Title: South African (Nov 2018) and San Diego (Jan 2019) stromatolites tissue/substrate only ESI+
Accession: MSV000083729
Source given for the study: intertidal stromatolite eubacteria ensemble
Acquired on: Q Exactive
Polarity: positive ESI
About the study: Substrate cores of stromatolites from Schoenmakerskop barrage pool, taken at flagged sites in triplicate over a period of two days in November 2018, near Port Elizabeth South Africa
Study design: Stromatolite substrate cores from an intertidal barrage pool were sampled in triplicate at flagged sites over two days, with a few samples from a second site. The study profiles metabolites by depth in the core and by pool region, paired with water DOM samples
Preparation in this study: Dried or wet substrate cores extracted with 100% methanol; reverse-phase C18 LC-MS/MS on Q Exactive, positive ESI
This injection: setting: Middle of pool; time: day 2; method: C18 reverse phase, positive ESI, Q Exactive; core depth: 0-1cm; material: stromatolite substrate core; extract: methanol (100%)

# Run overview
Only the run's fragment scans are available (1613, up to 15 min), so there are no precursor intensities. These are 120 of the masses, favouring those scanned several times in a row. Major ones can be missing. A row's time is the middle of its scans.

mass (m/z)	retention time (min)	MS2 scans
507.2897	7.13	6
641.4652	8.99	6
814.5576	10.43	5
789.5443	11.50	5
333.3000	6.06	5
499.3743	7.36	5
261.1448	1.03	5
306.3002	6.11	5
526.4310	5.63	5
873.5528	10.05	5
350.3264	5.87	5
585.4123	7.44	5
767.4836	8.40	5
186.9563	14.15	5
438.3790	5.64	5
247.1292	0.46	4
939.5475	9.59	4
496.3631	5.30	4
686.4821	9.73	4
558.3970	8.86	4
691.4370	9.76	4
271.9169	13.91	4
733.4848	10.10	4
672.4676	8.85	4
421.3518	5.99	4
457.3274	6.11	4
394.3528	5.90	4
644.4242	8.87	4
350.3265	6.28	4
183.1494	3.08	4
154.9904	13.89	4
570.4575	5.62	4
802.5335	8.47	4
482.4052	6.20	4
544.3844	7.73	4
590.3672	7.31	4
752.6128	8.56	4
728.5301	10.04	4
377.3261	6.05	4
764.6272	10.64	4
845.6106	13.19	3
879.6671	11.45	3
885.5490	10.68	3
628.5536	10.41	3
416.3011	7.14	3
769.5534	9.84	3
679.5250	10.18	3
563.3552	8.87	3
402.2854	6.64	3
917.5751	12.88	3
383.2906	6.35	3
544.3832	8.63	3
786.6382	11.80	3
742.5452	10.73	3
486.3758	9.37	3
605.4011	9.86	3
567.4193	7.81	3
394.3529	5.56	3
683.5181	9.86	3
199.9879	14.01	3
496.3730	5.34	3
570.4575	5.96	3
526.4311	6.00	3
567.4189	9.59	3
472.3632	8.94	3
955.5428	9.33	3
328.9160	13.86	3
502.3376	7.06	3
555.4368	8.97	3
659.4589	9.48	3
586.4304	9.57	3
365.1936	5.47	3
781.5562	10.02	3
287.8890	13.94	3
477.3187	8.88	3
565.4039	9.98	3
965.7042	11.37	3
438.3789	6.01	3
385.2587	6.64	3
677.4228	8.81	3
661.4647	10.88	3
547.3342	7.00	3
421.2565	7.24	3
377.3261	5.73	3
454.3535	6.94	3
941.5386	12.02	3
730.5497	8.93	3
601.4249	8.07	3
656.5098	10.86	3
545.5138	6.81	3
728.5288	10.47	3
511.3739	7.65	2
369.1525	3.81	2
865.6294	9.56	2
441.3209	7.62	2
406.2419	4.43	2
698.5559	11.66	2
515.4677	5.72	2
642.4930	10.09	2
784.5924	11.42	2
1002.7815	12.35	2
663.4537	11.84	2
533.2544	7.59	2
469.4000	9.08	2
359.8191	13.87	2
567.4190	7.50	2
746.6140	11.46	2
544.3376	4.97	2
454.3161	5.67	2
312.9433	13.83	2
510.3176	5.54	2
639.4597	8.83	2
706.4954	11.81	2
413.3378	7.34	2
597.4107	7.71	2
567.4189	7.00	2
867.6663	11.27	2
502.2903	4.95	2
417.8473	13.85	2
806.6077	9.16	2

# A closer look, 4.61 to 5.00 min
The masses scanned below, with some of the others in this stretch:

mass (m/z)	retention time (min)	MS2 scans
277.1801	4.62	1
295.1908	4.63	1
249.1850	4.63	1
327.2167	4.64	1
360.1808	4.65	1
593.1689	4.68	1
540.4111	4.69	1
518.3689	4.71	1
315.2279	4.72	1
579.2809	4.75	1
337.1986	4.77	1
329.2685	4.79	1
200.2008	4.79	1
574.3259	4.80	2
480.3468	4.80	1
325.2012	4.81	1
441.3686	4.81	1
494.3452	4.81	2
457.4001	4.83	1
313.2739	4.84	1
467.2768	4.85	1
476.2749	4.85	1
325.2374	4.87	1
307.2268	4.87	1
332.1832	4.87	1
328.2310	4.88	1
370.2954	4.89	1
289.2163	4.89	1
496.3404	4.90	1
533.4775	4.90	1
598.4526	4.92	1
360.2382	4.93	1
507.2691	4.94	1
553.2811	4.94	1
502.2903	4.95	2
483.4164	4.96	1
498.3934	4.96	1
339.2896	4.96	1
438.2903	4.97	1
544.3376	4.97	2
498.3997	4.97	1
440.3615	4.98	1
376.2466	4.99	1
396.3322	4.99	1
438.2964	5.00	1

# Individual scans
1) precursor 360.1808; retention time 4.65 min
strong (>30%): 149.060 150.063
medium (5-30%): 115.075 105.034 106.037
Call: Ion formula probably C20H26NO5+. (p = 0.53).
Fragment ions:
105.034 C7H5O+
115.075 C6H11O2+
149.060 C9H9O2+

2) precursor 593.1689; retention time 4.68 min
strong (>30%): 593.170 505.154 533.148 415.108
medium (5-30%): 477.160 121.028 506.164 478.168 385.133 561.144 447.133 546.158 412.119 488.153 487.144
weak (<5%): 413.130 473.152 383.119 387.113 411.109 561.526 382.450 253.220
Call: Mass differences fit CH4O to 561.144, C2H4O2 to 533.148. Tentative formulas, best first: C24H33O17+, score 0.42. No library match.

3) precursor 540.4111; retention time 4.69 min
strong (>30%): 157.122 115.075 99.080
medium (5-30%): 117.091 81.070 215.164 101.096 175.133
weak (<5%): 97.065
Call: C27H58NO9+; most likely C27H54O9 as [M+NH4]+. No structure assigned. (p = 0.97). Likely class: Organooxygen compounds.
Possible structures for C27H54O9 [M+NH4]+ (probability):
C=CCOCC(C)OCC(C)OCC(C)OCC(C)OCC(C)OCC(C)OCC(C)OCC(C)O (in silico) (0.20)
none of these (0.80)
Fragment ions:
81.070 C6H9+
97.065 C6H9O+
99.080 C6H11O+
101.096 C6H13O+
115.075 C6H11O2+
117.091 C6H13O2+
157.122 C9H17O2+
175.133 C9H19O3+
215.164 C12H23O3+

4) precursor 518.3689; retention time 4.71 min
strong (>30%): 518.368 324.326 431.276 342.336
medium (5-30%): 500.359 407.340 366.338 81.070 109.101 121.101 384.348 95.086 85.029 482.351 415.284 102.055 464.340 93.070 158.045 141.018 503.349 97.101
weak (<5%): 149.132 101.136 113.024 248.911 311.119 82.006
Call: Ion formula probably C27H52NO8+. (p = 0.76).
Fragment ions:
81.070 C6H9+
85.029 C4H5O2+
93.070 C7H9+
95.086 C7H11+
97.101 C7H13+
102.055 C4H8NO2+
109.101 C8H13+
113.024 C5H5O3+
121.101 C9H13+
141.018 C6H5O4+
149.132 C11H17+
158.045 C6H8NO4+
324.326 C21H42NO+
342.336 C21H44NO2+
366.338 C23H44NO2+
384.348 C23H46NO3+
407.340 C25H45NO3+•
415.284 C26H39O4+
464.340 C27H46NO5+ loss of 3 H2O
500.359 C27H50NO7+ loss of H2O
518.368 C27H52NO8+ precursor

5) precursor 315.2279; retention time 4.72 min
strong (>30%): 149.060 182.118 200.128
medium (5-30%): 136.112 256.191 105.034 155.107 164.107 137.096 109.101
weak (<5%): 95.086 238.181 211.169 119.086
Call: Ion formula C16H31N2O4+; adduct and structure open. (p = 1.00).
Fragment ions:
95.086 C7H11+
105.034 C7H5O+
109.101 C8H13+
119.086 C9H11+
136.112 C9H14N+
137.096 C9H13O+
149.060 C9H9O2+
155.107 C9H15O2+
164.107 C10H14NO+
182.118 C10H16NO2+
200.128 C10H18NO3+
211.169 C13H23O2+
238.181 C14H24NO2+ loss of C2H7NO2
256.191 C14H26NO3+ loss of C2H5NO

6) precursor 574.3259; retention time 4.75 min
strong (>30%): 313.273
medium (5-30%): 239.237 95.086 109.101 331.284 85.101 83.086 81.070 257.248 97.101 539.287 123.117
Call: Tentatively the lipid SQMG 16:0 (C25H48O11S, [M+NH4]+). (p = 0.59).
Fragment ions:
81.070 C6H9+
83.086 C6H11+
85.101 C6H13+
95.086 C7H11+
97.101 C7H13+
109.101 C8H13+
123.117 C9H15+
239.237 C16H31O+
257.248 C16H33O2+
313.273 C19H37O3+
331.284 C19H39O4+
539.287 C25H47O10S+ loss of H2O + NH3

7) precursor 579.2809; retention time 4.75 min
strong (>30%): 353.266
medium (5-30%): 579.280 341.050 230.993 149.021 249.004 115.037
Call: Appears at about the same time as scan 6, and the two masses fit one molecule, C25H48O11S, as [M+NH4]+ there and [M+Na]+ here. Likely the lipid SQMG 16:0 (C25H48O11S, [M+Na]+). (p = 0.73).
Fragment ions:
115.037 C3H8NaO3+
341.050 C9H18NaO10S+
353.266 C19H38NaO4+
579.280 C25H48NaO11S+ precursor

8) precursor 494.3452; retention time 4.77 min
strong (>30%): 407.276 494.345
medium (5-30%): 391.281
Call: Tentative formulas, best first: C26H49NNaO6+, score 0.12. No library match.

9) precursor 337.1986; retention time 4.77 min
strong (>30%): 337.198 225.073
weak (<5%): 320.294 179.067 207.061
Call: Ion formula probably C17H30NaO5+. (p = 0.81).
Fragment ions:
179.067 C8H12NaO3+
225.073 C9H14NaO5+
337.198 C17H30NaO5+ precursor

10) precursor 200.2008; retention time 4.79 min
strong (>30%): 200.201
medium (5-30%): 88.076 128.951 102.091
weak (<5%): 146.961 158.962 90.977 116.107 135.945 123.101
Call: [M+H]+ of C12H25NO; a weak lead is Dodecanamide, CCCCCCCCCCCC(N)=O or something close to it.

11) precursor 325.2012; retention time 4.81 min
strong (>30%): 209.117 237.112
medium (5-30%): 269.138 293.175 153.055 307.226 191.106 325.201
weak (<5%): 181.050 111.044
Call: C18H29O5+; most likely C18H28O5 as [M+H]+. No structure assigned. (p = 0.84).
Fragment ions:
111.044 C6H7O2+
153.055 C8H9O3+
181.050 C9H9O4+
191.106 C12H15O2+
209.117 C12H17O3+
237.112 C13H17O4+ loss of C5H12O
269.138 C14H21O5+ loss of C4H8
293.175 C17H25O4+ loss of CH4O
325.201 C18H29O5+ precursor

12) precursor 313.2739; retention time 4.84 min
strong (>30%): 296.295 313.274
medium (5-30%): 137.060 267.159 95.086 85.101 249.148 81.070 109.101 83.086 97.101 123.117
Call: Ion formula probably C19H37O3+.

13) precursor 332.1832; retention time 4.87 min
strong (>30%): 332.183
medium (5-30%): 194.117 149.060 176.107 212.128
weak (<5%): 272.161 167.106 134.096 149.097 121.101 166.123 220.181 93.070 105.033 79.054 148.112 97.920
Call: Tentatively CC(=O)OCCc1ccc(OCC(O)CNC(C)(C)C)cc1 (C17H27NO4, [M+Na]+). (p = 0.51).
Possible structures for C17H27NO4 [M+Na]+ (probability):
CC(=O)OCCc1ccc(OCC(O)CNC(C)(C)C)cc1 (0.51)
none of these (0.49)
Fragment ions:
79.054 C6H7+
93.070 C7H9+
105.033 C7H5O+
121.101 C9H13+
134.096 C9H12N+
148.112 C10H14N+
149.060 C9H9O2+
149.097 C10H13O+
166.123 C10H16NO+
167.106 C10H15O2+
176.107 C11H14NO+
194.117 C11H16NO2+
212.128 C11H18NO3+
272.161 C15H23NNaO2+ loss of C2H4O2
332.183 C17H27NNaO4+ precursor

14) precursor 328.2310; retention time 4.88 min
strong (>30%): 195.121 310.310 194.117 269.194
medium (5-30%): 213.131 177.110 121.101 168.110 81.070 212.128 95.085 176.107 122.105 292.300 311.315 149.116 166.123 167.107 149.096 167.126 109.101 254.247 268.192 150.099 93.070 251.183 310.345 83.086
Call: Small ions: 166.123 C10H16NO+, 121.101 C9H13+, 109.101 C8H13+, 95.085 C7H11+, 93.070 C7H9+, 83.086 C6H11+, 81.070 C6H9+. No confident formula. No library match.

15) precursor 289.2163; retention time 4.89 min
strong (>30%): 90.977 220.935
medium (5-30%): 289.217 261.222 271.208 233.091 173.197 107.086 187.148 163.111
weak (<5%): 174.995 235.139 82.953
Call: Ion formula C19H29O2+; adduct and structure open. This scan alone may not settle the call. Much of the strong signal is not assigned to this ion.

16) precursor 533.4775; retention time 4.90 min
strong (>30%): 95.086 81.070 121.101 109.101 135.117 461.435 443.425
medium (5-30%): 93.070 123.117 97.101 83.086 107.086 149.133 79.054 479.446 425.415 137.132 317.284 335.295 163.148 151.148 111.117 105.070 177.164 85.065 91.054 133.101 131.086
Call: C31H65O6+; most likely C31H64O6 as [M+H]+. No structure assigned. (p = 0.81).
Fragment ions:
79.054 C6H7+
81.070 C6H9+
83.086 C6H11+
85.065 C5H9O+
91.054 C7H7+
93.070 C7H9+
95.086 C7H11+
97.101 C7H13+
105.070 C8H9+
107.086 C8H11+
109.101 C8H13+
111.117 C8H15+
121.101 C9H13+
123.117 C9H15+
131.086 C10H11+
133.101 C10H13+
135.117 C10H15+
137.132 C10H17+
149.133 C11H17+
151.148 C11H19+
163.148 C12H19+
177.164 C13H21+
443.425 C31H55O+
461.435 C31H57O2+
479.446 C31H59O3+ loss of 3 H2O

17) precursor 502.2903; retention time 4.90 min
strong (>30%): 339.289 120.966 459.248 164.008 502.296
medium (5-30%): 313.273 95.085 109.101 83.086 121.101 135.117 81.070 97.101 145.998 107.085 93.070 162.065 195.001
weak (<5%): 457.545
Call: C23H46NNaO7P+; most likely C23H46NO7P as [M+Na]+. No structure assigned. (p = 0.99). Likely class: Glycerophospholipids.
Fragment ions:
81.070 C6H9+
83.086 C6H11+
93.070 C7H9+
95.085 C7H11+
97.101 C7H13+
107.085 C8H11+
109.101 C8H13+
121.101 C9H13+
135.117 C10H15+
145.998 C2H6NNaO3P+
164.008 C2H8NNaO4P+
313.273 C19H37O3+
339.289 C21H39O3+
459.248 C21H41NaO7P+ loss of C2H5N
502.296 C23H46NNaO7P+ precursor

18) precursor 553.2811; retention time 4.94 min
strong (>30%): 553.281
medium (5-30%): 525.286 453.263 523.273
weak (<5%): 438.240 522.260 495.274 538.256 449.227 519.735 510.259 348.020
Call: Ion formula probably C33H37N4O4+. (p = 0.51).
Possible structures for C33H36N4O4 [M+H]+ (probability):
C=CC1=C(C)c2cc3nc(c(C)c4[nH]c(cc5[nH]c(cc1n2)c(C)c5CC)c(C)c4OC=O)C(CCOC=O)C3C (0.14)
none of these (0.86)
Fragment ions:
453.263 C29H33N4O+
495.274 C31H35N4O2+ loss of C2H2O2
522.260 C32H34N4O3+•
523.273 C32H35N4O3+ loss of CH2O
525.286 C32H37N4O3+ loss of CO
538.256 C32H34N4O4+•
553.281 C33H37N4O4+ precursor

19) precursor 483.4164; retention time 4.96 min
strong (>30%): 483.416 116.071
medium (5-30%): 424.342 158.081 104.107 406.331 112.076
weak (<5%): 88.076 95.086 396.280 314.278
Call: Ion formula probably C28H55N2O4+. (p = 0.70). Likely class: Carboxylic acids and derivatives.
Fragment ions:
88.076 C4H10NO+
95.086 C7H11+
104.107 C5H14NO+
112.076 C6H10NO+
116.071 C5H10NO2+
158.081 C7H12NO3+
406.331 C25H44NO3+
424.342 C25H46NO4+ loss of C3H9N
483.416 C28H55N2O4+ precursor

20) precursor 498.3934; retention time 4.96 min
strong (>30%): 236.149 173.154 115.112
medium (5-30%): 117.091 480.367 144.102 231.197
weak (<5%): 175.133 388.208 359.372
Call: Small ions: 117.091 C6H13O2+, 115.112 C7H15O+. No confident formula. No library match.

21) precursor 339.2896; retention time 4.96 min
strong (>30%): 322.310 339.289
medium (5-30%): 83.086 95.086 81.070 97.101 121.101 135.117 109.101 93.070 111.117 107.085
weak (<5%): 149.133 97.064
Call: Ion formula C21H39O3+; adduct and structure open. This scan alone may not settle the call. (p = 0.90).
Fragment ions:
81.070 C6H9+
83.086 C6H11+
93.070 C7H9+
95.086 C7H11+
97.064 C6H9O+
97.101 C7H13+
107.085 C8H11+
109.101 C8H13+
111.117 C8H15+
121.101 C9H13+
135.117 C10H15+
149.133 C11H17+
339.289 C21H39O3+ precursor

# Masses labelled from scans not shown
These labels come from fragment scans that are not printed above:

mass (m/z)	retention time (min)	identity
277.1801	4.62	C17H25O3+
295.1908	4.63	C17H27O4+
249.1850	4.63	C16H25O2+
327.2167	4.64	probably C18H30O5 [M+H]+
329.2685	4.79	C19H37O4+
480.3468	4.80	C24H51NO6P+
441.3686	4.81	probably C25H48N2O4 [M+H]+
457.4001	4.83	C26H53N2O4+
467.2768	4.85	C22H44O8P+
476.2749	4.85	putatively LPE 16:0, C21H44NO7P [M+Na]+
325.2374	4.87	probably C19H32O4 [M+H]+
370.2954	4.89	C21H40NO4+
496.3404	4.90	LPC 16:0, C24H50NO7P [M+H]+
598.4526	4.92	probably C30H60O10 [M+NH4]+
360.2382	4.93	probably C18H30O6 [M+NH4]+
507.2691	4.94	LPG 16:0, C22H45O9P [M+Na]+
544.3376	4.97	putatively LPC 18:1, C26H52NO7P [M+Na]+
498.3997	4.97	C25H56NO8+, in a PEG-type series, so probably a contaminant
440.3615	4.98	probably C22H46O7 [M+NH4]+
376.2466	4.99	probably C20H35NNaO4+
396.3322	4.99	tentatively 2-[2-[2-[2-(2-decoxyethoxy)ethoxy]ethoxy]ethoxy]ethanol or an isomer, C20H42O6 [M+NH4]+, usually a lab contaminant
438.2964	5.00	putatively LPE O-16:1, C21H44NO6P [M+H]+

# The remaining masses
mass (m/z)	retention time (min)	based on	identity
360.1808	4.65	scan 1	tentatively C20H26NO5+
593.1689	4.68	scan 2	not assigned
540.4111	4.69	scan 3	probably C27H54O9 [M+NH4]+
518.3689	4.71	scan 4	tentatively C27H52NO8+
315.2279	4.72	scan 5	C16H31N2O4+
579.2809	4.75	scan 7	likely SQMG 16:0, C25H48O11S [M+Na]+
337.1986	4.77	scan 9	tentatively C17H30NaO5+
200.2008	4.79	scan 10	tentatively Dodecanamide or an isomer, C12H25NO [M+H]+, usually a lab contaminant
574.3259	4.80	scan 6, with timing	probably [M+NH4]+ of the molecule that gives 579.2809 (likely SQMG 16:0)
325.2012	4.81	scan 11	probably C18H28O5 [M+H]+
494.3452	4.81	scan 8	not assigned
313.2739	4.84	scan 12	tentatively C19H37O3+
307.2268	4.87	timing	probably [M+H-H2O]+ of the molecule that gives 325.2374 (C19H32O4)
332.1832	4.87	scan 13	tentatively CC(=O)OCCc1ccc(OCC(O)CNC(C)(C)C)cc1, C17H27NO4 [M+Na]+
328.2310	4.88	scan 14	not assigned
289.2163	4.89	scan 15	probably C19H29O2+ (the spectrum may be mixed)
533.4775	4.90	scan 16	probably C31H64O6 [M+H]+
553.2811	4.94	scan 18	tentatively C33H37N4O4+
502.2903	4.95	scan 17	probably C23H46NO7P [M+Na]+
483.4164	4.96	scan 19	tentatively C28H55N2O4+
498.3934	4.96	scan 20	not assigned
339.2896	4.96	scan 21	probably C21H39O3+
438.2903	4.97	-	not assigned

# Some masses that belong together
- At 4.75 min, 2 masses probably come from one molecule, likely SQMG 16:0 (C25H48O11S): 579.2809 [M+Na]+ and 574.3259 [M+NH4]+.
- At 4.87 min, 2 masses probably come from one molecule, C19H32O4: 325.2374 [M+H]+ and 307.2268 [M+H-H2O]+.